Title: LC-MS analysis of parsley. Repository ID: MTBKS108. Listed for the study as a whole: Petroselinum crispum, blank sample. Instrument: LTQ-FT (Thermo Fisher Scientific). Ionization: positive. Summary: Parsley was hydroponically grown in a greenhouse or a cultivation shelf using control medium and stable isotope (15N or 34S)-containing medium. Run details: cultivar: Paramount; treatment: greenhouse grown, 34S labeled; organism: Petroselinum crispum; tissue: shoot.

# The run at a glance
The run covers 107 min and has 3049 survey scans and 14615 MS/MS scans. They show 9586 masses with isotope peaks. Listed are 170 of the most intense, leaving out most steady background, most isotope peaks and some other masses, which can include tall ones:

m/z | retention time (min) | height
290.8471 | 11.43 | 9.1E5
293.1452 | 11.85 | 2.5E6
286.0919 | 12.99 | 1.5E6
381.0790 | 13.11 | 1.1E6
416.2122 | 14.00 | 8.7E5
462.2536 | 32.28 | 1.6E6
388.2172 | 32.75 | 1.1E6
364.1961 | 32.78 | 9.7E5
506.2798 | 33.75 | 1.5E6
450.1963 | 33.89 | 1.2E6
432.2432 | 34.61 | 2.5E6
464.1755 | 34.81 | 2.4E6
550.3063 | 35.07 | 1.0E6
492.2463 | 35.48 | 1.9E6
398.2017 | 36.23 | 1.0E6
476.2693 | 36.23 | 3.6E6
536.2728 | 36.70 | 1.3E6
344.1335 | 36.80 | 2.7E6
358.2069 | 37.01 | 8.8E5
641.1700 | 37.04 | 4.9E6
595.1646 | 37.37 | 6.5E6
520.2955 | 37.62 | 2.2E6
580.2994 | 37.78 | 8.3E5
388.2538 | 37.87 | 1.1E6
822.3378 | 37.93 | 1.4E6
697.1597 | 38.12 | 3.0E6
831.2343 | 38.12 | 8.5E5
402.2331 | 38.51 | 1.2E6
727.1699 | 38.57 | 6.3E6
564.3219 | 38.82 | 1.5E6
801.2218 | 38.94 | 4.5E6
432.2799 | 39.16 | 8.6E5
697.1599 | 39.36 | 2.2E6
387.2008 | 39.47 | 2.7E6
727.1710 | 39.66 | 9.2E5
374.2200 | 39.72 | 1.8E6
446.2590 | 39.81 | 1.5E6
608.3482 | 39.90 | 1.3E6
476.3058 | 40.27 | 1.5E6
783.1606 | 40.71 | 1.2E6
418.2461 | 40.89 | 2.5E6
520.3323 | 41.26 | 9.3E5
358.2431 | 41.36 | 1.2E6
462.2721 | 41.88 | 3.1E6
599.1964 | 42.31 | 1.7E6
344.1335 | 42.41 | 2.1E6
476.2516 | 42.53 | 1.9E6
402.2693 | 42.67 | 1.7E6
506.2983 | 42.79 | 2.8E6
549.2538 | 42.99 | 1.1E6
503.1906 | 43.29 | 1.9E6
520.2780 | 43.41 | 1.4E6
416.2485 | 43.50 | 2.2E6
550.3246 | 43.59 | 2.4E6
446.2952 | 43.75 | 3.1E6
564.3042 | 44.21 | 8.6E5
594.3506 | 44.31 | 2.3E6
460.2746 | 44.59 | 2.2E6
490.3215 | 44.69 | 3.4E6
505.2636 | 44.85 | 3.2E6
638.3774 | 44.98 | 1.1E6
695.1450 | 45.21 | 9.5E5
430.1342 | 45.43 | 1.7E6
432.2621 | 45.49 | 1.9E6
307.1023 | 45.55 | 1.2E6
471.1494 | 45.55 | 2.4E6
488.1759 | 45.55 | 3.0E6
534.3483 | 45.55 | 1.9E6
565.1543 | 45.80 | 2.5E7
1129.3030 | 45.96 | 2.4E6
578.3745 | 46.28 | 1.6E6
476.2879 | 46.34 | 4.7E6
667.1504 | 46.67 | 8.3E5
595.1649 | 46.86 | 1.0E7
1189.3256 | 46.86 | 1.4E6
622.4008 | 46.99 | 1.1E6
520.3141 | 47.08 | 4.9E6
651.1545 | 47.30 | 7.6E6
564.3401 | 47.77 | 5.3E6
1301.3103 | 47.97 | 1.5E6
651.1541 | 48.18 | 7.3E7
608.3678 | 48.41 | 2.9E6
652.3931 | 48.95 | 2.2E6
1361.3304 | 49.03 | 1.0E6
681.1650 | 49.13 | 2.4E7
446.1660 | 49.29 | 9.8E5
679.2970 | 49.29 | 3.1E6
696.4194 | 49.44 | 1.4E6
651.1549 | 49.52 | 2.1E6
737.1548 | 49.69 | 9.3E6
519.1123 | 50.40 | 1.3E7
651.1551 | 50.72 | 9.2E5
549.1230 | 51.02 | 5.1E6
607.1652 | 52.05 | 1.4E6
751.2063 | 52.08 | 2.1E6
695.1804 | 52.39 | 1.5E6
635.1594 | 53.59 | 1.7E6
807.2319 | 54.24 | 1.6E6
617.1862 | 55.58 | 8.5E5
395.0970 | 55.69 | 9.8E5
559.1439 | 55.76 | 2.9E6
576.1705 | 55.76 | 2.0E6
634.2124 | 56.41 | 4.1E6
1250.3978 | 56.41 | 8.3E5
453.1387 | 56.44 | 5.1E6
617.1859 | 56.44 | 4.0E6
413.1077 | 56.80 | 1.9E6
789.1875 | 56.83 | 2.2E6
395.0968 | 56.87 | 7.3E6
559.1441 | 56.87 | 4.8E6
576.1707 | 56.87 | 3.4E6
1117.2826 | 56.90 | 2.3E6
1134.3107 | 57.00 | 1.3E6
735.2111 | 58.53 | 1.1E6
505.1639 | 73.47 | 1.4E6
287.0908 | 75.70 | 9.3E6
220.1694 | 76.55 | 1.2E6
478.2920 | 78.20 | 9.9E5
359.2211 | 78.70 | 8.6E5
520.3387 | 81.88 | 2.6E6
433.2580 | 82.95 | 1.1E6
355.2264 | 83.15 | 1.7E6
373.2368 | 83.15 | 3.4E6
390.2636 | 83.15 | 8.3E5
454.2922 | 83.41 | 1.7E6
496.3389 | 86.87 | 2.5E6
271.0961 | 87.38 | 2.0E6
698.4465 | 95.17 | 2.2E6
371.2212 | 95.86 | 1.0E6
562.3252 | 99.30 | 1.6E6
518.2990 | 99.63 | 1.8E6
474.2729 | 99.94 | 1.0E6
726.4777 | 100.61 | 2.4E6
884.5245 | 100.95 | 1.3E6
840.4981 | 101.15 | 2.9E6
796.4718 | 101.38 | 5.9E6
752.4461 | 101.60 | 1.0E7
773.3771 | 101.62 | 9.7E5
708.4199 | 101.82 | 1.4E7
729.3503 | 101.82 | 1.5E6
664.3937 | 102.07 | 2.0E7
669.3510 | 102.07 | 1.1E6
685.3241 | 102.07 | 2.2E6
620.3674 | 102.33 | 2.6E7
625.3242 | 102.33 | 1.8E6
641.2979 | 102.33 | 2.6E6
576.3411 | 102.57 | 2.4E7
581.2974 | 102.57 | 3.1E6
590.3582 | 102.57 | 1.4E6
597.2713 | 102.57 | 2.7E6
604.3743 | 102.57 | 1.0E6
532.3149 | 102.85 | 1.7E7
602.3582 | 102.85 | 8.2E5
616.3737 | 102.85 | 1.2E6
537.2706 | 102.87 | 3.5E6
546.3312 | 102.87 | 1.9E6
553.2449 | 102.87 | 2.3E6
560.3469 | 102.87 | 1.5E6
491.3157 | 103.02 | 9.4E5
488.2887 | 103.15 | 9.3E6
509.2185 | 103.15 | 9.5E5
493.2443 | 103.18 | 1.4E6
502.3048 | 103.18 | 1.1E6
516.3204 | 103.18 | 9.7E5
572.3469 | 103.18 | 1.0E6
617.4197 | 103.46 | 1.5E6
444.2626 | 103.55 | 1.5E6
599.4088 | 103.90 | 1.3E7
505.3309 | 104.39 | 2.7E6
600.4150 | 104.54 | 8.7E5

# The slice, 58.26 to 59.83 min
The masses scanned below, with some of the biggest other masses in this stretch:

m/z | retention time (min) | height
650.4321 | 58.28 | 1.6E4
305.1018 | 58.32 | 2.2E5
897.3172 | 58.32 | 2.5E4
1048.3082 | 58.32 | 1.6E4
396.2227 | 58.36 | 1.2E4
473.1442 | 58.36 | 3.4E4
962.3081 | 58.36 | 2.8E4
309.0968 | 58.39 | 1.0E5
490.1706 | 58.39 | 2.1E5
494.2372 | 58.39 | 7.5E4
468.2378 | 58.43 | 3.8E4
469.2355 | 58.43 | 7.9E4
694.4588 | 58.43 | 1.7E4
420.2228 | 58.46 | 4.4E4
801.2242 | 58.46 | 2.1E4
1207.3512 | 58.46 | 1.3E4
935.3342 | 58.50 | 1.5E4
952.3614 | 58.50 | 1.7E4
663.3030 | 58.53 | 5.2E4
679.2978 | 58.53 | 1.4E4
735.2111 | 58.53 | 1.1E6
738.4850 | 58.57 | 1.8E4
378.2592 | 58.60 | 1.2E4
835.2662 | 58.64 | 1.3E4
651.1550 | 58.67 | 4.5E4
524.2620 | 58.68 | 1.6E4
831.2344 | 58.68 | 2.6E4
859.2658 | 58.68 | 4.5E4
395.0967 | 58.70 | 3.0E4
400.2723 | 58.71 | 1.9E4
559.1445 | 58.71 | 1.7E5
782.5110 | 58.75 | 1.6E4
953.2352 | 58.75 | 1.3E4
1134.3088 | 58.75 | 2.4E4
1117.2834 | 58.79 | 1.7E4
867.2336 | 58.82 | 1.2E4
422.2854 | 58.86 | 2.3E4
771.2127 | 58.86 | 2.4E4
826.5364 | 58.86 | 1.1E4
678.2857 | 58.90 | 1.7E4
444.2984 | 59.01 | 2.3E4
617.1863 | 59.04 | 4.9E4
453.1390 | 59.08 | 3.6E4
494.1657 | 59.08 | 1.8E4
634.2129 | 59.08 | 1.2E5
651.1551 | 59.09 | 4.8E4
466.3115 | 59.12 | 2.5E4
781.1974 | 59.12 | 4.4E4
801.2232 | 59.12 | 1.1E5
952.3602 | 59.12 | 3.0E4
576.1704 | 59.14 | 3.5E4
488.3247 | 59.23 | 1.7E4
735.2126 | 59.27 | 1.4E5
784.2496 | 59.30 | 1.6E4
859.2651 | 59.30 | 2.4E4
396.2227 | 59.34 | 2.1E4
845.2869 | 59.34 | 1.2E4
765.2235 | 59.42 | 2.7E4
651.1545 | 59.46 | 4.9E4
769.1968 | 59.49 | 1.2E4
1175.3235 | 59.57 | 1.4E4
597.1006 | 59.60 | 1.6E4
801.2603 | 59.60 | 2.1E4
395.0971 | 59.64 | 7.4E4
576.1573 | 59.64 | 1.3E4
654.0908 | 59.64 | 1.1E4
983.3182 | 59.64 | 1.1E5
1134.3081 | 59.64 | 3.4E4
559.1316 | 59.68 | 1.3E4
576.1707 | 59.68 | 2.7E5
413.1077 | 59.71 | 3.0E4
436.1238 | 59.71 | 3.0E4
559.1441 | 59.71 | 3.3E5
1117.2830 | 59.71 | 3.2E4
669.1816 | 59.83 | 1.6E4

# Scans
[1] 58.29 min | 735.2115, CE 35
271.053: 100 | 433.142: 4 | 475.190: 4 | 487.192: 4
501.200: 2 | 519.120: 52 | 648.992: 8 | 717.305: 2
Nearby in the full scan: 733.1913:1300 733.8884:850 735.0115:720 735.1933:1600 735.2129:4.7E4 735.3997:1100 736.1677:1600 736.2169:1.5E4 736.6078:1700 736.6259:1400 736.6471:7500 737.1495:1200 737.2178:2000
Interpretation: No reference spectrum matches. Tentative formulas, best first: C38H41O11P2+, score 0.31.

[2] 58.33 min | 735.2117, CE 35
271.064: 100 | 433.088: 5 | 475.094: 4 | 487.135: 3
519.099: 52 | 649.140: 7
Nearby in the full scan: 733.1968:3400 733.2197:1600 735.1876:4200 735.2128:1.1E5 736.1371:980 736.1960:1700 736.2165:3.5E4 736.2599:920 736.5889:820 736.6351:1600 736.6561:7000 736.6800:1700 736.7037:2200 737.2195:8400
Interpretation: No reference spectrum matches. Tentative formulas, best first: C28H40N4O17P+, score 0.27.

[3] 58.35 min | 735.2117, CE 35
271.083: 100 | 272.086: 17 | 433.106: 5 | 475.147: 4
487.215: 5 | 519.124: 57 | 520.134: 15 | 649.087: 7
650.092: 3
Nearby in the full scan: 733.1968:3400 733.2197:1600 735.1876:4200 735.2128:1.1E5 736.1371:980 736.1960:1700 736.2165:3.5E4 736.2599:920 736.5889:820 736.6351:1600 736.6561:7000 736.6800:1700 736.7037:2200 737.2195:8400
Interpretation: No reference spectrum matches. Tentative formulas, best first: C28H40N4O17P+, score 0.12.

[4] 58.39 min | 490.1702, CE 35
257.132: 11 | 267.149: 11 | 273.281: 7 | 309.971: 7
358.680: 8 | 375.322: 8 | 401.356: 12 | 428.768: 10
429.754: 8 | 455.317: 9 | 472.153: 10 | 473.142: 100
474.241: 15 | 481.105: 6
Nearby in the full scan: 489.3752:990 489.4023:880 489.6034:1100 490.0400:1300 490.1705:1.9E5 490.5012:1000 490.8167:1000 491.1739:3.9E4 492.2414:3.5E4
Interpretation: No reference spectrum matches. Tentative formulas, best first: C24H27F2N3O4P+, score 0.40; C22H27F3NO8+, score 0.19.

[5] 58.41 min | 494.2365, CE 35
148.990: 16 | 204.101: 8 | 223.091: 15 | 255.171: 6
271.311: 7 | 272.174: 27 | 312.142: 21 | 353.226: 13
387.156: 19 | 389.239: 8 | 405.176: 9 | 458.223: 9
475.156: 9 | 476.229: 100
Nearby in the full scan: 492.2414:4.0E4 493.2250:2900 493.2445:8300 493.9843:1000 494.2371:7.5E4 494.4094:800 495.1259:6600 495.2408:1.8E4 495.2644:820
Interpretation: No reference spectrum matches. No confident formula.

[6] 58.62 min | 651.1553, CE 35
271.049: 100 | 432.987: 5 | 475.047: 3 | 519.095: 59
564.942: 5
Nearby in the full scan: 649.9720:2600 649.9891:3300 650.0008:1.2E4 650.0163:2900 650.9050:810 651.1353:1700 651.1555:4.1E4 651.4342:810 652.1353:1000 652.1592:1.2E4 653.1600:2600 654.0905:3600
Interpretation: The ion is C29H31O17+. This scan alone may not settle the call. Some main peaks are unassigned, so the spectrum may be mixed.

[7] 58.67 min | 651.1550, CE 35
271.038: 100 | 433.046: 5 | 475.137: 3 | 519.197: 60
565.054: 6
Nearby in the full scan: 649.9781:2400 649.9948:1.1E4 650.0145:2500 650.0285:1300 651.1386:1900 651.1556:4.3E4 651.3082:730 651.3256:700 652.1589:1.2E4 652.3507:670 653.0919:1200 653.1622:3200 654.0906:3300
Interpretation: The ion is C29H31O17+. This scan alone may not settle the call.
Fragment ions:
  433.046 C12H17O17+

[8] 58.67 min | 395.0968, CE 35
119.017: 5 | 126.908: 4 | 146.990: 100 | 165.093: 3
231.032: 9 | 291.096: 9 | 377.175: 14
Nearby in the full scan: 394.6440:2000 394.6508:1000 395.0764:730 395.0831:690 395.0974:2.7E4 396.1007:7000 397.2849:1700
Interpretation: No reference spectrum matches. Tentative formulas, best first: C20H16FN4O2S+, score 0.08.

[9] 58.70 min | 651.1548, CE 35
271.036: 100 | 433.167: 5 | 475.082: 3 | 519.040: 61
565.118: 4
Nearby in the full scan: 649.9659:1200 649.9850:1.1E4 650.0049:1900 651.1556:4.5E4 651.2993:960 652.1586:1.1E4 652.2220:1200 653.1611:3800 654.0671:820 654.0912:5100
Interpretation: The ion is C29H31O17+. This scan alone may not settle the call. Some main peaks are unassigned, so the spectrum may be mixed.

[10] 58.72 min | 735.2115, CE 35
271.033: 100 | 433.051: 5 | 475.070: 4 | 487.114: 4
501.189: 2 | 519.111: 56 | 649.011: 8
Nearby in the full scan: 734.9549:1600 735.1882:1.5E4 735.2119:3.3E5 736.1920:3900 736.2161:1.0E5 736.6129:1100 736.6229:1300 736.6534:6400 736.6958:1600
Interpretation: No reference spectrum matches. Tentative formulas, best first: C28H40N4O17P+, score 0.15.

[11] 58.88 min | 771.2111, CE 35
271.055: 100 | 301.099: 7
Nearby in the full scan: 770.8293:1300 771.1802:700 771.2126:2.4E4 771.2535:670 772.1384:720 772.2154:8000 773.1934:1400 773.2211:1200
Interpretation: Tentative composition C37H39O18+.
Structure candidates for C37H38O18 [M+H]+, most likely first:
  CC(=O)OCC1OC(Oc2cc(O)c3c(=O)c(-c4ccc(O)cc4)coc3c2)C=CC1OC1OC(COC(C)=O)C(OC(C)=O)C(OC(C)=O)C1OC(C)=O: 18%
  something else: 82%

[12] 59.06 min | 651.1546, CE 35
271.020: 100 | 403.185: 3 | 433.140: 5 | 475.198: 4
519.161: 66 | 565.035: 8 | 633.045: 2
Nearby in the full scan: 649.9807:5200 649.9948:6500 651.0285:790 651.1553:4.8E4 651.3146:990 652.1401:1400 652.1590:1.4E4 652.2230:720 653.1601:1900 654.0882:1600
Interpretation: The ion is C29H31O17+. This scan alone may not settle the call. Some main peaks are unassigned, so the spectrum may be mixed.

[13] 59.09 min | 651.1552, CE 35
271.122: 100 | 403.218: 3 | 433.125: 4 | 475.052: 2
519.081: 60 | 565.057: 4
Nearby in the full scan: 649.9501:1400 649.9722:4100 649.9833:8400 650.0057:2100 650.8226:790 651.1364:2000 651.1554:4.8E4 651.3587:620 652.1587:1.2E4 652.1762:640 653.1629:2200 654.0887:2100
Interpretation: The ion is C29H31O17+. This scan alone may not settle the call. Some main peaks are unassigned, so the spectrum may be mixed.

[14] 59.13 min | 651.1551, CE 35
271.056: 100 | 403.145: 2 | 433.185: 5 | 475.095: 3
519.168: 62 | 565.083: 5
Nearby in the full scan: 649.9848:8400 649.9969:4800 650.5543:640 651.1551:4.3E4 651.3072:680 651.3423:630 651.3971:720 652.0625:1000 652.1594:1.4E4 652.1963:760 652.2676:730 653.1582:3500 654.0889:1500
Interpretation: The ion is C29H31O17+. This scan alone may not settle the call.

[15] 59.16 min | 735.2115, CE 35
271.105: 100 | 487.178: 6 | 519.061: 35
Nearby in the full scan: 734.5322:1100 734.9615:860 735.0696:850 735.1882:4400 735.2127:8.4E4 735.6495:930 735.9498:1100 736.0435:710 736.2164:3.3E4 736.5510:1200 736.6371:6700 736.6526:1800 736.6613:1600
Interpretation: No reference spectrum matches. Tentative formulas, best first: C28H40N4O17P+, score 0.25.

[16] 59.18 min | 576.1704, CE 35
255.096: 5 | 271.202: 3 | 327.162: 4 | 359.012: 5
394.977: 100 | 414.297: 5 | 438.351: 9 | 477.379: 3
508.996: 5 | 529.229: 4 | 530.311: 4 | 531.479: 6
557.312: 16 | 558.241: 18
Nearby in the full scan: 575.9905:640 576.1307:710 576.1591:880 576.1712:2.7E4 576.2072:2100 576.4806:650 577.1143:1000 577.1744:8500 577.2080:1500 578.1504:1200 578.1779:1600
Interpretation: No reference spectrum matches. Tentative formulas, best first: C27H30NO13+, score 0.22.

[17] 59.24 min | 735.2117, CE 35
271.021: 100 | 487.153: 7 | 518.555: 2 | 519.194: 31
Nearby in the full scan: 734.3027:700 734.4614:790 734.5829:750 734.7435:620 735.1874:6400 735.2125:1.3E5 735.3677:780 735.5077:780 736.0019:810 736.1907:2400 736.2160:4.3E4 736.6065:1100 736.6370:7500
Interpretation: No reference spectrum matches. Tentative formulas, best first: C28H40N4O17P+, score 0.09.

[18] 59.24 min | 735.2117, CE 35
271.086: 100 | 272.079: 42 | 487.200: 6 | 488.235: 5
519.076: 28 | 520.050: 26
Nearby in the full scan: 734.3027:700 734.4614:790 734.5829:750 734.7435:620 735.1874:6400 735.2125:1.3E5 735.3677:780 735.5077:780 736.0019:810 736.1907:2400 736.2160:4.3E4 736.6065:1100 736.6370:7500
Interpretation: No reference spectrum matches. Tentative formulas, best first: C28H40N4O17P+, score 0.16.

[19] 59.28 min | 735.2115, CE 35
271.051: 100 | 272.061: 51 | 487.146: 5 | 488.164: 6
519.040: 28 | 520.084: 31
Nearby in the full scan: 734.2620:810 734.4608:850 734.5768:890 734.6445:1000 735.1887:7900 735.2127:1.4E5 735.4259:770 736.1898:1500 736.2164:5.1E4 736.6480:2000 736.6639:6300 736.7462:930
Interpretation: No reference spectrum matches. Tentative formulas, best first: C32H40NaO18+, score 0.24.

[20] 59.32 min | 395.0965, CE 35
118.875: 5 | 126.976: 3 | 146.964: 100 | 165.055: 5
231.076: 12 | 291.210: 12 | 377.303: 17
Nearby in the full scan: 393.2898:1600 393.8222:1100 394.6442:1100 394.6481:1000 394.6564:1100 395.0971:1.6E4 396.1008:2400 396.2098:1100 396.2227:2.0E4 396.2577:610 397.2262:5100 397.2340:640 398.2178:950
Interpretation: The ion is C18H19O10+. This scan alone may not settle the call. Some main peaks are unassigned, so the spectrum may be mixed.

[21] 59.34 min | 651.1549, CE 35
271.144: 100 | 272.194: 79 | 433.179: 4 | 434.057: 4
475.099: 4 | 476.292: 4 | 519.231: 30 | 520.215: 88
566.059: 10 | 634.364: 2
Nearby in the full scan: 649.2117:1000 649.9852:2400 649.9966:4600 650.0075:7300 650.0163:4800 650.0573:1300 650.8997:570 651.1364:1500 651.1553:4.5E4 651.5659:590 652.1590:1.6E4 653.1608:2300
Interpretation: The ion is C29H31O17+. This scan alone may not settle the call. Some main peaks are unassigned, so the spectrum may be mixed.

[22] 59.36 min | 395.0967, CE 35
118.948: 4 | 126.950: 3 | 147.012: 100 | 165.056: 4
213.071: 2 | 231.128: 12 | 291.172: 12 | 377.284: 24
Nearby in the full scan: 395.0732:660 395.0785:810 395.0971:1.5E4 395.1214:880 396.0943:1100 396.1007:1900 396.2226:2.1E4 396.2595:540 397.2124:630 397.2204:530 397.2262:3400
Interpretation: The ion is C18H19O10+. This scan alone may not settle the call. Some main peaks are unassigned, so the spectrum may be mixed.

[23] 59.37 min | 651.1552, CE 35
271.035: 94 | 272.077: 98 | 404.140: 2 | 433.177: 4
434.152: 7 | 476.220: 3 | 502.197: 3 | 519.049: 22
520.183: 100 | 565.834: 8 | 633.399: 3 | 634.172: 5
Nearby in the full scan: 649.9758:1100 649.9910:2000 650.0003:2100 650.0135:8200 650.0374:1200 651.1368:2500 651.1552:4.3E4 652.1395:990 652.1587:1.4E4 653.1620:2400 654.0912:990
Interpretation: The ion is C29H31O17+. This scan alone may not settle the call. Some main peaks are unassigned, so the spectrum may be mixed.

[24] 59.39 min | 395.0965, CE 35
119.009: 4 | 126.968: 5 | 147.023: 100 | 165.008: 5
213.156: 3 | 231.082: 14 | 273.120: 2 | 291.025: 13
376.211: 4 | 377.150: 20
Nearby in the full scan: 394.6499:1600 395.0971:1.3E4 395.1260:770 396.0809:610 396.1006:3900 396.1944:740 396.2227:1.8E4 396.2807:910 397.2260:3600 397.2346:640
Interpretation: C18H19O10+; most likely C18H20O11 as [M+H-H2O]+. No structure assigned. This scan alone may not settle the call.
Structure candidates for C18H20O11 [M+H-H2O]+, most likely first:
  O=C(O)CC(=O)OCC1OC(O)C(OC(=O)C=Cc2ccc(O)cc2)C(O)C1O (in silico): 13%
  something else: 87%

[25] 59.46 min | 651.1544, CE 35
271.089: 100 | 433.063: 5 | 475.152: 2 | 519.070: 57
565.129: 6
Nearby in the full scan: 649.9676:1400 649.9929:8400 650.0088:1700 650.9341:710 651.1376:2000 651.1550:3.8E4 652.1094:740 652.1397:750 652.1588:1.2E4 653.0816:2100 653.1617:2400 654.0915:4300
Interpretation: The ion is C29H31O17+. This scan alone may not settle the call. Some main peaks are unassigned, so the spectrum may be mixed.

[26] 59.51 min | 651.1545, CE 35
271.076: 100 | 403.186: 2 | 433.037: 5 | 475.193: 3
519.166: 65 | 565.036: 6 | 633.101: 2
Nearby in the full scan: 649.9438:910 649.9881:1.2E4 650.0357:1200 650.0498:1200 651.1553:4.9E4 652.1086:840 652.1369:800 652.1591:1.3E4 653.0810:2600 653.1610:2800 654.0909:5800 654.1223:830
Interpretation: The ion is C29H31O17+. This scan alone may not settle the call.
Fragment ions:
  271.076 C19H11O2+

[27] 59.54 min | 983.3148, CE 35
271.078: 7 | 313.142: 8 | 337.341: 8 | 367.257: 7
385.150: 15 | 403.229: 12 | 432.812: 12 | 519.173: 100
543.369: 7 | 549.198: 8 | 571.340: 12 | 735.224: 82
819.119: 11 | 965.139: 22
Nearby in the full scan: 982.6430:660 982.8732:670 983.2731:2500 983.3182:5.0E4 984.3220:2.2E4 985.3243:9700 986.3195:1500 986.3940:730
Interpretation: Tentative composition C46H56NaO22+.
Fragment ions:
  271.078 C10H16NaO7+
  313.142 C17H22NaO4+
  385.150 C18H25O9+
  403.229 C18H36NaO8+
  735.224 C36H40NaO15+

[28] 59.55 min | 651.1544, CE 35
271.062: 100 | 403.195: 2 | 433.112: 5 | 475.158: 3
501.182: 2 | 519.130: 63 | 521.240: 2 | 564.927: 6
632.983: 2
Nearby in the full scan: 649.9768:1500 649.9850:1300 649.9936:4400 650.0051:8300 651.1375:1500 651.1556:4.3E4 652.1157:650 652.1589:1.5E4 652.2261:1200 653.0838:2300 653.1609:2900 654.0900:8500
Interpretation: The ion is C29H31O17+. This scan alone may not settle the call.

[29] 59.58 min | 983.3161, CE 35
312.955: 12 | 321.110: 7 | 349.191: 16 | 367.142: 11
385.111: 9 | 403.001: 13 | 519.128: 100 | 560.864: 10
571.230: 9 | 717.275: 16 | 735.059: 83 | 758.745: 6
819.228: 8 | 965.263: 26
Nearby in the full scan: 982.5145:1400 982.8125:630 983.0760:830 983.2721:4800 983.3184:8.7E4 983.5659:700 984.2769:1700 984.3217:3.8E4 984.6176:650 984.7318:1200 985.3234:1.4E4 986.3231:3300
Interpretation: Tentative composition C46H56NaO22+.
Fragment ions:
  321.110 C18H18NaO4+
  385.111 C15H22NaO10+

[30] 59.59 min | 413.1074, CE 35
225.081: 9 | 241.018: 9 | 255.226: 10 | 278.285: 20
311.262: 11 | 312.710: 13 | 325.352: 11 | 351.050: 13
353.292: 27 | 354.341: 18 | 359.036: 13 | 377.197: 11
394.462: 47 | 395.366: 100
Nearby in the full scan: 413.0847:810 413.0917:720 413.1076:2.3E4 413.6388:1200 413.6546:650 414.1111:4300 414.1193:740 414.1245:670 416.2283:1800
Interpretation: Tentative composition C18H21O11+. This ion alone may not settle the call. Some main peaks are unassigned, so the spectrum may be mixed.

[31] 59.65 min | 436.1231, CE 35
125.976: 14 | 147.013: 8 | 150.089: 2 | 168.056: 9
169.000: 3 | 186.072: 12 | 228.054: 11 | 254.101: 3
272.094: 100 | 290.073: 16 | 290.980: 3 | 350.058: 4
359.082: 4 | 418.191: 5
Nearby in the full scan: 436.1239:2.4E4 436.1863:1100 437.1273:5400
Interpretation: Tentative composition C20H22NO10+. This ion alone may not settle the call.

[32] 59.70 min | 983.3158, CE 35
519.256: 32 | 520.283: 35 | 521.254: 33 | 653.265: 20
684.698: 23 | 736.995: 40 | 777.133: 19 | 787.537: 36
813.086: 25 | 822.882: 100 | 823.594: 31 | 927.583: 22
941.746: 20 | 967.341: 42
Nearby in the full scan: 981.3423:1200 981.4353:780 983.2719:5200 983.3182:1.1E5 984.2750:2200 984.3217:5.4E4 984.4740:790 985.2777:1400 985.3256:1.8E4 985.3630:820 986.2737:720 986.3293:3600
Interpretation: Tentative composition C46H56NaO22+. Some main peaks are unassigned, so the spectrum may be mixed.

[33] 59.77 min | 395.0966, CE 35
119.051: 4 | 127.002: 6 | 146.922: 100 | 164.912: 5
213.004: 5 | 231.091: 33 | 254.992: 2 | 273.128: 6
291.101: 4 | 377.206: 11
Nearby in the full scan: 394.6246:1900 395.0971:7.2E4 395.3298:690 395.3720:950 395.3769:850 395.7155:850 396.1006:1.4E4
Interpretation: The ion is C18H19O10+. This scan alone may not settle the call. Some main peaks are unassigned, so the spectrum may be mixed.

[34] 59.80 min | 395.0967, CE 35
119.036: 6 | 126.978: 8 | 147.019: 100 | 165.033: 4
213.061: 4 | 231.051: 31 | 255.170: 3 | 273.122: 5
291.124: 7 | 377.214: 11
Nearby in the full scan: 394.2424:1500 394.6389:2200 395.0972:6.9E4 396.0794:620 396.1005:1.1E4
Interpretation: The ion is C18H19O10+. This scan alone may not settle the call. Some main peaks are unassigned, so the spectrum may be mixed.

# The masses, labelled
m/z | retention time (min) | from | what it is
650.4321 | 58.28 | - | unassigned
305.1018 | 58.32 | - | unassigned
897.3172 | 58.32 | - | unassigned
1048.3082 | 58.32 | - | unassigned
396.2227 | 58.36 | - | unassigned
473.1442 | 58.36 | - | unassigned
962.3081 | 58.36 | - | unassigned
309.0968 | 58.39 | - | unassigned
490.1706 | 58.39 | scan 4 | unassigned
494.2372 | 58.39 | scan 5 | unassigned
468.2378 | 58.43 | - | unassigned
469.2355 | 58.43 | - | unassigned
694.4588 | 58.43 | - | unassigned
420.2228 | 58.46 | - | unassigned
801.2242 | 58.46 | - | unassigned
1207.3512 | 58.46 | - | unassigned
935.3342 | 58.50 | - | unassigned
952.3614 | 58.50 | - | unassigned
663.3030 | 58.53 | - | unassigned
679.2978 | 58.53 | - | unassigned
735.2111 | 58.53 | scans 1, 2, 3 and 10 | unassigned
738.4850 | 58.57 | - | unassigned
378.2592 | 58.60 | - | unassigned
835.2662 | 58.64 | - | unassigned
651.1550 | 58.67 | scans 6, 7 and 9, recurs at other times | probably C29H31O17+ (the spectrum may be mixed) (perhaps background, or a peak's tail)
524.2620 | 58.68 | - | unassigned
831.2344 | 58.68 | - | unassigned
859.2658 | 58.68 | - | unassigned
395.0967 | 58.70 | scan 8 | unassigned
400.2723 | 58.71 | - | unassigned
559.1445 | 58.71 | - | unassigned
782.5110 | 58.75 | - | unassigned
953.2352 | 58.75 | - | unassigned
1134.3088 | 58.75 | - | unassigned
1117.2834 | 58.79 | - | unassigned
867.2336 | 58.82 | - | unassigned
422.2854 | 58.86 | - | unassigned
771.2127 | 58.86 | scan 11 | tentatively C37H39O18+
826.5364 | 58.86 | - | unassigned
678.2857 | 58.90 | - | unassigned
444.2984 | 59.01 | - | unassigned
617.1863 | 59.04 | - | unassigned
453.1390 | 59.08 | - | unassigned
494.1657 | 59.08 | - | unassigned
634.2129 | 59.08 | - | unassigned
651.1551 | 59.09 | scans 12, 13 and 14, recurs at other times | probably C29H31O17+ (the spectrum may be mixed) (perhaps background, or a peak's tail)
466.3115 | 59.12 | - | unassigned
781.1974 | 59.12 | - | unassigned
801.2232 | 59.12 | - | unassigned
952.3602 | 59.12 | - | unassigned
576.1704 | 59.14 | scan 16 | unassigned
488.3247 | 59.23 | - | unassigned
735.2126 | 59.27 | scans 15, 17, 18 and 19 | unassigned
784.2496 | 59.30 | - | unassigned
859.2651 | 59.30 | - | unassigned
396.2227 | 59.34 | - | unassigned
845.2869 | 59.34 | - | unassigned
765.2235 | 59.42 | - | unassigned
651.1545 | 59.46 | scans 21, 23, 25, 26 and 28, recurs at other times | probably C29H31O17+ (the spectrum may be mixed) (perhaps background, or a peak's tail)
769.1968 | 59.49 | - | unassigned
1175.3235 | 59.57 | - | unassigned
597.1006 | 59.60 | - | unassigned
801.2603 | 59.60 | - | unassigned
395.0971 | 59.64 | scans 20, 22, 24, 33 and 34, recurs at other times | probably C18H20O11 [M+H-H2O]+ (perhaps background, or a peak's tail)
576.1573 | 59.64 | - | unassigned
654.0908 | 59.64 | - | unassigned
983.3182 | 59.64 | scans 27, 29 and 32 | tentatively C46H56NaO22+
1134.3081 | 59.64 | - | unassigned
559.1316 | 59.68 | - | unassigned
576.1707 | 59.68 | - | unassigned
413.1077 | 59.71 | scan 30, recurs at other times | tentatively C18H21O11+ (the spectrum may be mixed) (perhaps background, or a peak's tail)
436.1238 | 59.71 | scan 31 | tentatively C20H22NO10+
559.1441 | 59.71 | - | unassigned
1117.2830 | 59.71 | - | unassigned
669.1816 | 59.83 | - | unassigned